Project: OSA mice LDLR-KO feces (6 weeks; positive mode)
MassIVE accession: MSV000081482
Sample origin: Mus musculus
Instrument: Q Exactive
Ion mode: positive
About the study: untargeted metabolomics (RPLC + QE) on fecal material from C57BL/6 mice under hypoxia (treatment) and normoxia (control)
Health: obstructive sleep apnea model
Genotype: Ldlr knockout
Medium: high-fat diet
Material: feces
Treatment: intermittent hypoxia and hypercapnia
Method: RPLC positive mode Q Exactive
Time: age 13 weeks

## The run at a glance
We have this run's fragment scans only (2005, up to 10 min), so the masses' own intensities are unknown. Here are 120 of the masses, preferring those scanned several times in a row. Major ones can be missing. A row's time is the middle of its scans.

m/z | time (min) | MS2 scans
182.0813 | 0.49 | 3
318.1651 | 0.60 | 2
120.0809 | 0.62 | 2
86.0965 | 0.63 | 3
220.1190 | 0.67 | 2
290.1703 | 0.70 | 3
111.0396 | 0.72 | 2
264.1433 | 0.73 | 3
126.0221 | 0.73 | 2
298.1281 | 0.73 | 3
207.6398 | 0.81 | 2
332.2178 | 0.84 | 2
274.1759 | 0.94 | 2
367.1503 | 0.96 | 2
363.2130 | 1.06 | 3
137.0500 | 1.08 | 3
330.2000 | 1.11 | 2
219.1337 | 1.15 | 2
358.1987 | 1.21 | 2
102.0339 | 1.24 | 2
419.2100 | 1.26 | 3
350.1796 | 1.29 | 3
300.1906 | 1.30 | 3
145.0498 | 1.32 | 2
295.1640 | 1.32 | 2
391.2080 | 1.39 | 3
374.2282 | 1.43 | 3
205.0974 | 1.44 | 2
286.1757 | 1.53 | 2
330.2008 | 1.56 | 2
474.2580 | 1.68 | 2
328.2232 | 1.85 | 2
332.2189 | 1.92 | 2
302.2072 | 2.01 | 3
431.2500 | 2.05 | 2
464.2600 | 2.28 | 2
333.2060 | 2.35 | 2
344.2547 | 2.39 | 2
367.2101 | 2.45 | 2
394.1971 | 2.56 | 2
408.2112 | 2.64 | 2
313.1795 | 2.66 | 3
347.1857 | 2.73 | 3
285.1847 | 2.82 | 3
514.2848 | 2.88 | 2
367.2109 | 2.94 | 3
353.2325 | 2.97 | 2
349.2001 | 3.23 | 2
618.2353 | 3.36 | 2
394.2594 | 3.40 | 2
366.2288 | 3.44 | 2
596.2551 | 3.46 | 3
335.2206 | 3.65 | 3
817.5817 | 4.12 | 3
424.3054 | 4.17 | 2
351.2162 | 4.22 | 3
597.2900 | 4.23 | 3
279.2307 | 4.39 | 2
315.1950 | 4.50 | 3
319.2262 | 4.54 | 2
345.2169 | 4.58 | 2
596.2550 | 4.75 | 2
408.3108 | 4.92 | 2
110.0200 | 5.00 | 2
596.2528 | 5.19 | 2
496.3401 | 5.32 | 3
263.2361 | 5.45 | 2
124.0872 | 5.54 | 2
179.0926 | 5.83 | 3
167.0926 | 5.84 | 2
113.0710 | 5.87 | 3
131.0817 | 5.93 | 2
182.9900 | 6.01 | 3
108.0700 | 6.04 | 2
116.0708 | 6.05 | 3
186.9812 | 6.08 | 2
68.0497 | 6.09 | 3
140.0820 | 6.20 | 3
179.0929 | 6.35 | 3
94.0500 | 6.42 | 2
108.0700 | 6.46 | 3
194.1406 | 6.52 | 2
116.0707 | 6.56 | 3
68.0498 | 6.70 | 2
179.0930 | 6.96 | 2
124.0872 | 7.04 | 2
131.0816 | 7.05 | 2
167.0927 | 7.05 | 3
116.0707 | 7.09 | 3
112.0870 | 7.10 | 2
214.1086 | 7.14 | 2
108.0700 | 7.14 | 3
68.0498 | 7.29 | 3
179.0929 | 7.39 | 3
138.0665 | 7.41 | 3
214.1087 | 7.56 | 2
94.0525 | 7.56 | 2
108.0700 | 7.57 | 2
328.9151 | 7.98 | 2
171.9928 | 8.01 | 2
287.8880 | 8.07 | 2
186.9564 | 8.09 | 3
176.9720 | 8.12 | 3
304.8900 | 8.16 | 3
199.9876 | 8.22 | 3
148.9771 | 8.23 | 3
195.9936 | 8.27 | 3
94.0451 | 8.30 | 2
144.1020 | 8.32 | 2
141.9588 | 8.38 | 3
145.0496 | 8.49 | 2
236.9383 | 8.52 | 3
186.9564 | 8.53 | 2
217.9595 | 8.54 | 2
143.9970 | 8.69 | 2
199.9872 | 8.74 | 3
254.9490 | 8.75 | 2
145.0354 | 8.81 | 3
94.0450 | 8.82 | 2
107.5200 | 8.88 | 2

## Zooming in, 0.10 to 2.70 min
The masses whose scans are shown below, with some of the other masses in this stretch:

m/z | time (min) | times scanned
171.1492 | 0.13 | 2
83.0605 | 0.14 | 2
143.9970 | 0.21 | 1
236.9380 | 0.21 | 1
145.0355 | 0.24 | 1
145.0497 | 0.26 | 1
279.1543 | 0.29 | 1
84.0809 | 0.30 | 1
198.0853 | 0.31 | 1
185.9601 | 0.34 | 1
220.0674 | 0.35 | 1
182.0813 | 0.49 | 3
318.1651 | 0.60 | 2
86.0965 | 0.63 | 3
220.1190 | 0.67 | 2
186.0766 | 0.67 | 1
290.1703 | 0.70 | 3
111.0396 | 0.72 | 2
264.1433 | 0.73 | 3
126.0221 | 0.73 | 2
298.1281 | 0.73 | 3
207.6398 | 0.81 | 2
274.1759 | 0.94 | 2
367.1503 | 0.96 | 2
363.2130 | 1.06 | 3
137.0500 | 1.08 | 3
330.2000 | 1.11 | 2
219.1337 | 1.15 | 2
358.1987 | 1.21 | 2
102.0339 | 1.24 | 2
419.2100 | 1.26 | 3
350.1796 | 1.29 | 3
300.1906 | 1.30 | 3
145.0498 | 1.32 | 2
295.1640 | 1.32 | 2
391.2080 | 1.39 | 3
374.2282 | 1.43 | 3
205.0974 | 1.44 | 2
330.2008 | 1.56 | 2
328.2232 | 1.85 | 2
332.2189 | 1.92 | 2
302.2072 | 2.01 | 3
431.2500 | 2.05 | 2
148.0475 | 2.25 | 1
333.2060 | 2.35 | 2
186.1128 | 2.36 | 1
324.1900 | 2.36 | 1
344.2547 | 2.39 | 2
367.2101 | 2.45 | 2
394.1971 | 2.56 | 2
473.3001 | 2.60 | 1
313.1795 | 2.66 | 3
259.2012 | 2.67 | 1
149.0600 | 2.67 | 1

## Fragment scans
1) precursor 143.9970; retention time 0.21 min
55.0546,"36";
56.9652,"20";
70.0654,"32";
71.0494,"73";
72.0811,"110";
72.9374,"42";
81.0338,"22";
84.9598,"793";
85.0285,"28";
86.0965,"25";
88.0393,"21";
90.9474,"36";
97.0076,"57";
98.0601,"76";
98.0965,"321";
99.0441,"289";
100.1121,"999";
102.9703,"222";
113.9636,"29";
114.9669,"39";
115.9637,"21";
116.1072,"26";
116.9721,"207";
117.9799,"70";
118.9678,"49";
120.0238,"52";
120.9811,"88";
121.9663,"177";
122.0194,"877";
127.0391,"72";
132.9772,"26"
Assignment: Reads as calcium adduct ion (CaC4H5N2Na+). A better scan would help confirm this.

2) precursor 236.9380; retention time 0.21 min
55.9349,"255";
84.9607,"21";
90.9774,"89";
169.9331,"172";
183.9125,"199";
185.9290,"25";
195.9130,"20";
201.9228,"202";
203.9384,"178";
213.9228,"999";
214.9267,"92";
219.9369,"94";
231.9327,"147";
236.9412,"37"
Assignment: Reads as inorganic or metal-containing ion.

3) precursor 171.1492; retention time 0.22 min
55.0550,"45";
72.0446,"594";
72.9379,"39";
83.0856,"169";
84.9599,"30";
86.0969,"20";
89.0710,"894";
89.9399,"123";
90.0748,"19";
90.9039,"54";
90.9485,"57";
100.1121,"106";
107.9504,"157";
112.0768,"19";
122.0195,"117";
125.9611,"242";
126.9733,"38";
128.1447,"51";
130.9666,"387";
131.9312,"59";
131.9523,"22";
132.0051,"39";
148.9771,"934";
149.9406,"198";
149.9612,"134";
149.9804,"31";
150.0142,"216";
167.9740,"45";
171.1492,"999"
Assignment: Ion formula probably C9H19N2O+.

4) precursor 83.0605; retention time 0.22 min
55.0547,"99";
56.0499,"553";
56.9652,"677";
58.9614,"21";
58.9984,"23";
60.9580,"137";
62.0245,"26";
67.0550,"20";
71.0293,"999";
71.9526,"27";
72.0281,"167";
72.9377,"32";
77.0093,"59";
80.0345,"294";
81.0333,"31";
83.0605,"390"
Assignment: Ion formula C4H7N2+; adduct and structure open. A better scan would help confirm this. Much of the strong signal is not assigned to this ion.

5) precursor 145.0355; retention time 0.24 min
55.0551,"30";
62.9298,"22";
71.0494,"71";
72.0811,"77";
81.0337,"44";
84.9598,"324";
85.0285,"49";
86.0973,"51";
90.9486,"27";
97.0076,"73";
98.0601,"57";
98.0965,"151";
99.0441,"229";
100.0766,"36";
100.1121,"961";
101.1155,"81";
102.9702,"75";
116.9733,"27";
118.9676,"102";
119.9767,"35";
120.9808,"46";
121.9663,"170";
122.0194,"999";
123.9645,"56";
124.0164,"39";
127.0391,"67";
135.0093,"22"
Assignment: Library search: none. No formula scored well.

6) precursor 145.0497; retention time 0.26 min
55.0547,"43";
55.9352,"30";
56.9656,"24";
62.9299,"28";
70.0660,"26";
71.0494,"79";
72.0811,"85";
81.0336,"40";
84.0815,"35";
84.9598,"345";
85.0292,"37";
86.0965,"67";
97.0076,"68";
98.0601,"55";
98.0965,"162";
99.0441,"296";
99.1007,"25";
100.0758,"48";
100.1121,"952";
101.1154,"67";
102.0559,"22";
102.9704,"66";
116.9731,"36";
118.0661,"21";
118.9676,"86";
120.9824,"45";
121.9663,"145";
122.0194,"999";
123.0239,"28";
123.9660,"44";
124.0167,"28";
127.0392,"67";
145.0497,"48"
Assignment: Ion formula C6H9O4+; adduct and structure open. Much of the strong signal is not assigned to this ion.

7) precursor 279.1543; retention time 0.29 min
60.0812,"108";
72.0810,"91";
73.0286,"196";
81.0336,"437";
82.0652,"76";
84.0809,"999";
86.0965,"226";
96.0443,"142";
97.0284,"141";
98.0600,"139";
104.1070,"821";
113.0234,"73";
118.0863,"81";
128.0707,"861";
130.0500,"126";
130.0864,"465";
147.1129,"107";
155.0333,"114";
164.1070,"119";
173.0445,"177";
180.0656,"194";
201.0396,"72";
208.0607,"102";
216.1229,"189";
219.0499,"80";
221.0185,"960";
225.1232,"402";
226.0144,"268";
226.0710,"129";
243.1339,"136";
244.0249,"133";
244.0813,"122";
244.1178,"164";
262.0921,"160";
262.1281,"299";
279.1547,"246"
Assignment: Ion formula probably C11H23N2O6+.
Ranked candidates for C11H22N2O6 [M+H]+:
  0.26 NC(CCCCNCC(=O)C(O)C(O)CO)C(=O)O
  0.03 NC(CCCCNCC1(O)OCC(O)C1O)C(=O)O
  0.71 something else
Peak assignments:
  279.1547: C11H23N2O6+ (precursor)
  262.1281: C11H20NO6+ loss of NH3
  244.1178: C11H18NO5+ loss of H2O + NH3
  243.1339: C11H19N2O4+ loss of 2 H2O
  225.1232: C11H17N2O3+ loss of 3 H2O
  216.1229: C10H18NO4+ loss of CH5NO2
  180.0656: C9H10NO3+
  164.1070: C10H14NO+
  147.1129: C6H15N2O2+
  130.0864: C6H12NO2+
  130.0500: C5H8NO3+
  128.0707: C6H10NO2+
  118.0863: C5H12NO2+
  113.0234: C5H5O3+
  104.1070: C5H14NO+
  98.0600: C5H8NO+
  97.0284: C5H5O2+
  96.0443: C5H6NO+
  86.0965: C5H12N+
  84.0809: C5H10N+
  82.0652: C5H8N+
  81.0336: C5H5O+
  73.0286: C3H5O2+
  72.0810: C4H10N+
  60.0812: C3H10N+

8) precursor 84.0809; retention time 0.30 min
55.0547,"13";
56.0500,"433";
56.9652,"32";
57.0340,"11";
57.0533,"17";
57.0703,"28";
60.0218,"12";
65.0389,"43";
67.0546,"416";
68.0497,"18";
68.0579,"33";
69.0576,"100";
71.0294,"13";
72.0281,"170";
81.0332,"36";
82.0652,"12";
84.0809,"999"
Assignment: Likely formula C5H9N ([M+H]+, ion C5H10N+).
Peak assignments:
  84.0809: C5H10N+ (precursor)
  68.0497: C4H6N+ loss of CH4
  67.0546: C5H7+ loss of NH3
  57.0703: C4H9+ loss of HCN
  56.0500: C3H6N+ loss of C2H4

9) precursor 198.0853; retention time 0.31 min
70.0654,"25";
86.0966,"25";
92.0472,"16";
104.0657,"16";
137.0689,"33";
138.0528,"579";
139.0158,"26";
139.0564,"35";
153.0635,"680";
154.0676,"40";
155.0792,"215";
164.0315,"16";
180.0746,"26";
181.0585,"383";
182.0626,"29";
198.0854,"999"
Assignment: Neutral formula C6H13N3O3 ([M+Na]+); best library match Citrulline, SMILES NC(=O)NCCCC(N)C(=O)O. Regioisomers cannot be ruled out by MS2.
Peak assignments:
  198.0854: C6H13N3NaO3+ (precursor)
  181.0585: C6H10N2NaO3+ loss of NH3
  180.0746: C6H11N3NaO2+ loss of H2O
  155.0792: C5H12N2NaO2+ loss of HNCO
  153.0635: C5H10N2NaO2+ loss of CH3NO
  138.0528: C5H9NNaO2+ loss of CH4N2O
  137.0689: C5H10N2NaO+ loss of CH3NO2
  92.0472: C4H7NNa+

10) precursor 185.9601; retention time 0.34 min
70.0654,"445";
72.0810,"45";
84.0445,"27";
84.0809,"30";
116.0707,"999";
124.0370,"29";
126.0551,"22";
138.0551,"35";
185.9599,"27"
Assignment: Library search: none. No formula scored well.

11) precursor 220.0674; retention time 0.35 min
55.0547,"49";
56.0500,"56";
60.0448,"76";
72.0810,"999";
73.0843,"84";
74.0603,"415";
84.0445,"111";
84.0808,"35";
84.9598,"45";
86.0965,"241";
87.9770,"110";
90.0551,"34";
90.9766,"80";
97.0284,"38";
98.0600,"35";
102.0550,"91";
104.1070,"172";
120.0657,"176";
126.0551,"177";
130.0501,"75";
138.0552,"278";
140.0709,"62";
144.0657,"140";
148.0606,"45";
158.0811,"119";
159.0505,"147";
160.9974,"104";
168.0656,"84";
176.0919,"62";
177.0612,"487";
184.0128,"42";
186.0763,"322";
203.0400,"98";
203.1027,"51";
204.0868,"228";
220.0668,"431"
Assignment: Comes out with scan 9, and the two masses fit one molecule, C6H13N3O3, as [M+Na]+ there and [M+2Na-H]+ here. Without that clue: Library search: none. No formula scored well. Losses from the precursor: HNCO to 177.0612. Small ions: 144.0657 C6H10NO3+, 102.0550 C4H8NO2+, 84.0445 C4H6NO+.

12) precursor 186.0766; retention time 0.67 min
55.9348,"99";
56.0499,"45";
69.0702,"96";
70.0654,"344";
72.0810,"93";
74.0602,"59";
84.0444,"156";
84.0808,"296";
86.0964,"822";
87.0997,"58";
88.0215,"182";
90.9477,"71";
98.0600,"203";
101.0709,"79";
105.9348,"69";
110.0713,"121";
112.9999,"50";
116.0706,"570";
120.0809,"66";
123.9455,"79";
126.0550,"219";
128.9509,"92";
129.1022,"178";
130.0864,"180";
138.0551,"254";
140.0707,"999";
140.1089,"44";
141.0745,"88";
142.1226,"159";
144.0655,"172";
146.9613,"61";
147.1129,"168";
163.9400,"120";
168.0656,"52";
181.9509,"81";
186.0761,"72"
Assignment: Ion formula C8H12NO4+; adduct and structure open. A better scan would help confirm this.
Peak assignments:
  186.0761: C8H12NO4+ (precursor)
  168.0656: C8H10NO3+ loss of H2O
  144.0655: C6H10NO3+ loss of C2H2O
  140.0707: C7H10NO2+ loss of CH2O2
  138.0551: C7H8NO2+ loss of CH4O2
  130.0864: C6H12NO2+ loss of C2O2
  126.0550: C6H8NO2+ loss of C2H4O2
  116.0706: C5H10NO2+ loss of C3H2O2
  98.0600: C5H8NO+ loss of C3H4O3
  86.0964: C5H12N+ loss of C3O4
  84.0808: C5H10N+
  84.0444: C4H6NO+
  74.0602: C3H8NO+
  72.0810: C4H10N+
  70.0654: C4H8N+
  69.0702: C5H9+
  56.0499: C3H6N+

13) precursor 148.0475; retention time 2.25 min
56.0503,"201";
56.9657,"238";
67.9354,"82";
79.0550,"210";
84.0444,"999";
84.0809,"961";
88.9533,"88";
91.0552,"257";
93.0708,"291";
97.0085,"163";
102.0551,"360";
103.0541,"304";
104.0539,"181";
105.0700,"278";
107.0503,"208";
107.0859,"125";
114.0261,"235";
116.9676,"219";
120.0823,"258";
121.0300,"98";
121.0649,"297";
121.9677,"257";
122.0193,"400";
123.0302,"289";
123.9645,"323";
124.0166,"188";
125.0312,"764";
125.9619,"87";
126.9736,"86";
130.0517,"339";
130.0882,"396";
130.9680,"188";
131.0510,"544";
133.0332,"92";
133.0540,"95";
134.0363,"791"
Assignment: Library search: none. No formula scored well. Small ions: 102.0551 C4H8NO2+, 84.0444 C4H6NO+, 56.0503 C3H6N+. Often a marker: 84.0444 (glutamate or glutamine fragment); isomers are possible.

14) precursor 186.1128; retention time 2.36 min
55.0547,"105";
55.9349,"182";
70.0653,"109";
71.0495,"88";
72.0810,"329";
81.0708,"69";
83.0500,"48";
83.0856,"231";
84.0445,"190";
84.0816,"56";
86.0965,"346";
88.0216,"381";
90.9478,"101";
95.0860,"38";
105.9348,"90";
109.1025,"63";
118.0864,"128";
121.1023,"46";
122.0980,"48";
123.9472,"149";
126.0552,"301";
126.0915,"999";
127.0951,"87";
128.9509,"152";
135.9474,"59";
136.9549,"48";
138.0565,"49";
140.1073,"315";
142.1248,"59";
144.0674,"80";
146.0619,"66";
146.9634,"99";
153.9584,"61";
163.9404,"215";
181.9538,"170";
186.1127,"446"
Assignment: Likely formula C9H15NO3 ([M+H]+, ion C9H16NO3+).
Peak assignments:
  186.1127: C9H16NO3+ (precursor)
  140.1073: C8H14NO+ loss of CH2O2
  126.0915: C7H12NO+ loss of C2H4O2
  126.0552: C6H8NO2+ loss of C3H8O
  118.0864: C5H12NO2+ loss of C4H4O
  86.0965: C5H12N+
  84.0816: C5H10N+
  84.0445: C4H6NO+
  83.0856: C6H11+
  83.0500: C5H7O+
  81.0708: C6H9+
  72.0810: C4H10N+
  71.0495: C4H7O+
  70.0653: C4H8N+
  55.0547: C4H7+

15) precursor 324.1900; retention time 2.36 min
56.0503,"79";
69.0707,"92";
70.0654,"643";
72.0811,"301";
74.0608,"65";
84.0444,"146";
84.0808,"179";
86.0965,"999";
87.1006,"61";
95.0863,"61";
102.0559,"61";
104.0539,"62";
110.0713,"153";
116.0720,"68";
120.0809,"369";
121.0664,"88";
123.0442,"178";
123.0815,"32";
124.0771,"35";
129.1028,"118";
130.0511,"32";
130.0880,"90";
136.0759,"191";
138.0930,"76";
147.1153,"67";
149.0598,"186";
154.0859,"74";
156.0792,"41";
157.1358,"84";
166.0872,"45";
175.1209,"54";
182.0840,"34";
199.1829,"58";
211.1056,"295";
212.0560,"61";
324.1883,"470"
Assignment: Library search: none. No formula scored well. Small ions: 129.1028 C6H13N2O+, 120.0809 C8H10N+, 102.0559 C4H8NO2+, 95.0863 C7H11+, 86.0965 C5H12N+, 84.0808 C5H10N+, 84.0444 C4H6NO+, 74.0608 C3H8NO+, 72.0811 C4H10N+, 70.0654 C4H8N+, 69.0707 C5H9+, 56.0503 C3H6N+. Often a marker: 120.0809 (phenylalanine immonium), 86.0965 (leucine or isoleucine immonium), 84.0808 (lysine or pipecolate immonium); isomers are possible.

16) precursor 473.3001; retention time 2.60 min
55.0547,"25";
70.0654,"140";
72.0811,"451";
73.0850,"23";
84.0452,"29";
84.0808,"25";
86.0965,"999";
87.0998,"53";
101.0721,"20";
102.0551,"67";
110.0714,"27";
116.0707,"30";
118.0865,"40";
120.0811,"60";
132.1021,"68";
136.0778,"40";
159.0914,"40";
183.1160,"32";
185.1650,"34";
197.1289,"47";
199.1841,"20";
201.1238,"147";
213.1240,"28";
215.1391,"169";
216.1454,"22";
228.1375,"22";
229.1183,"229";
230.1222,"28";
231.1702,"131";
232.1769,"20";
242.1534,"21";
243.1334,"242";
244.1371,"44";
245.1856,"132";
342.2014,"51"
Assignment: Likely formula C22H40N4O7 ([M+H]+, ion C22H41N4O7+).
Peak assignments:
  342.2014: C16H28N3O5+
  245.1856: C12H25N2O3+
  243.1334: C11H19N2O4+
  231.1702: C11H23N2O3+
  229.1183: C10H17N2O4+
  215.1391: C10H19N2O3+
  201.1238: C9H17N2O3+
  197.1289: C10H17N2O2+
  132.1021: C6H14NO2+
  120.0811: C8H10N+
  102.0551: C4H8NO2+
  86.0965: C5H12N+
  72.0811: C4H10N+
  70.0654: C4H8N+

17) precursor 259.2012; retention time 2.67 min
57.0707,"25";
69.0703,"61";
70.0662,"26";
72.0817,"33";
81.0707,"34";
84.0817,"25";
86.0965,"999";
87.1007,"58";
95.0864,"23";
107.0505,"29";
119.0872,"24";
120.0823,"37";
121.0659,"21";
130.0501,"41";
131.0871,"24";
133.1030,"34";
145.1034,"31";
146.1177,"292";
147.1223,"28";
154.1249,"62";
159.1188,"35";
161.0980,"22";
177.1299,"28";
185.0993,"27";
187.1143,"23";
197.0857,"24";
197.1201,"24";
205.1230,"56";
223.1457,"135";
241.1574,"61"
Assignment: Likely formula C13H26N2O3 ([M+H]+, ion C13H27N2O3+). Likely class: Carboxylic acids and derivatives.
Peak assignments:
  146.1177: C7H16NO2+
  130.0501: C5H8NO3+
  86.0965: C5H12N+
  69.0703: C5H9+

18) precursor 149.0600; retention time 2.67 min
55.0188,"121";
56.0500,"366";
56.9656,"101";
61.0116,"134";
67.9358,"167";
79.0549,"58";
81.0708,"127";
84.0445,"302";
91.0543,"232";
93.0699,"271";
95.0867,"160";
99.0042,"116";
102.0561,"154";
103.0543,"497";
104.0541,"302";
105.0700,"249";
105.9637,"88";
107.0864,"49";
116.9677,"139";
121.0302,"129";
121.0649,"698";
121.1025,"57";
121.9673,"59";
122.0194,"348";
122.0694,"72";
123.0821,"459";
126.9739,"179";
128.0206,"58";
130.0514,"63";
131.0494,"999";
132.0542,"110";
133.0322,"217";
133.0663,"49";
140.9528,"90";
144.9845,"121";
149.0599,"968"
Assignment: Ion formula C9H9O2+; adduct and structure open.

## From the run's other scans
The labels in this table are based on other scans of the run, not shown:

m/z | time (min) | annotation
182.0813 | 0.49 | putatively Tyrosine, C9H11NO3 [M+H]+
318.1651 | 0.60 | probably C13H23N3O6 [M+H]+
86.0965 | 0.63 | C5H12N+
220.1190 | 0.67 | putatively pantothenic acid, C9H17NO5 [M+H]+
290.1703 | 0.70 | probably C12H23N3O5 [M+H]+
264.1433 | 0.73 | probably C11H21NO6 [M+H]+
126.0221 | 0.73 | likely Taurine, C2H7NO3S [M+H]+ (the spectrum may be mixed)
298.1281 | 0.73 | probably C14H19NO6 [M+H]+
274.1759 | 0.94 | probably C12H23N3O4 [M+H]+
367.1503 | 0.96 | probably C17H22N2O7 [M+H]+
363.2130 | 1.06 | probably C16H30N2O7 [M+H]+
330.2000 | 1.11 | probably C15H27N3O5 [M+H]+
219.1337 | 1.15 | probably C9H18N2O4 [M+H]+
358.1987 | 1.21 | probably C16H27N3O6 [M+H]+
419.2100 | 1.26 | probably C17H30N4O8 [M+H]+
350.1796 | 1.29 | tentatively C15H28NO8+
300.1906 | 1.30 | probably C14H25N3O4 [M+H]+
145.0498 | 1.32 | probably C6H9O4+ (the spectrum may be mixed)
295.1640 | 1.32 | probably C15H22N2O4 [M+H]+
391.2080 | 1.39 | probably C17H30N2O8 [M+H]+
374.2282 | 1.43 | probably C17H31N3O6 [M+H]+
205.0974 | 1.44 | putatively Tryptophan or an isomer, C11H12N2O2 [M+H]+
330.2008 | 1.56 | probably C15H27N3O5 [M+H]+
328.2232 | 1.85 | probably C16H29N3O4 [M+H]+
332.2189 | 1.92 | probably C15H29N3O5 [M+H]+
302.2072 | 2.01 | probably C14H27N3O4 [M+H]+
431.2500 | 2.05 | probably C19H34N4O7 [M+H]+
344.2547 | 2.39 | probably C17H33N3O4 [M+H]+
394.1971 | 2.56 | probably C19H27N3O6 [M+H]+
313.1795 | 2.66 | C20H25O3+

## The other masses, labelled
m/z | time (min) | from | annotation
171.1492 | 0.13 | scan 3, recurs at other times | tentatively C9H19N2O+ (perhaps background, or a peak's tail)
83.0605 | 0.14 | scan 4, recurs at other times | probably C4H7N2+ (the spectrum may be mixed) (perhaps background, or a peak's tail)
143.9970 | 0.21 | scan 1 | probably a calcium adduct ion
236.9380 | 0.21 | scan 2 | probably an inorganic or metal-containing ion
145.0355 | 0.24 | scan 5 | unknown
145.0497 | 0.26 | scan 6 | probably C6H9O4+ (the spectrum may be mixed)
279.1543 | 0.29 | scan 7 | tentatively C11H23N2O6+
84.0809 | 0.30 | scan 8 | probably C5H9N [M+H]+
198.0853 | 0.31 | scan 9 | putatively Citrulline, C6H13N3O3 [M+Na]+
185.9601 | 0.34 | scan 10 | unknown
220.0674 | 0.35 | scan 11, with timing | probably [M+2Na-H]+ of the molecule that gives 198.0853 (putatively Citrulline)
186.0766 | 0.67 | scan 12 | probably C8H12NO4+
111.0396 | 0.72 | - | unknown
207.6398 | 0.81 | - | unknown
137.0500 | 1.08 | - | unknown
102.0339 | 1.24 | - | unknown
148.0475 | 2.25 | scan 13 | unknown
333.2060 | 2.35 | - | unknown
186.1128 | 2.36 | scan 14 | probably C9H15NO3 [M+H]+
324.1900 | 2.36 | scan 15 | unknown
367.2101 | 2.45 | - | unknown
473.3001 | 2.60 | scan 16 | probably C22H40N4O7 [M+H]+
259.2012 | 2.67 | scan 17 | probably C13H26N2O3 [M+H]+
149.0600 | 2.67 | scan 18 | probably C9H9O2+

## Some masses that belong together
- At 0.31 min, 2 masses probably come from one molecule, putatively Citrulline (C6H13N3O3): 198.0853 [M+Na]+ and 220.0674 [M+2Na-H]+.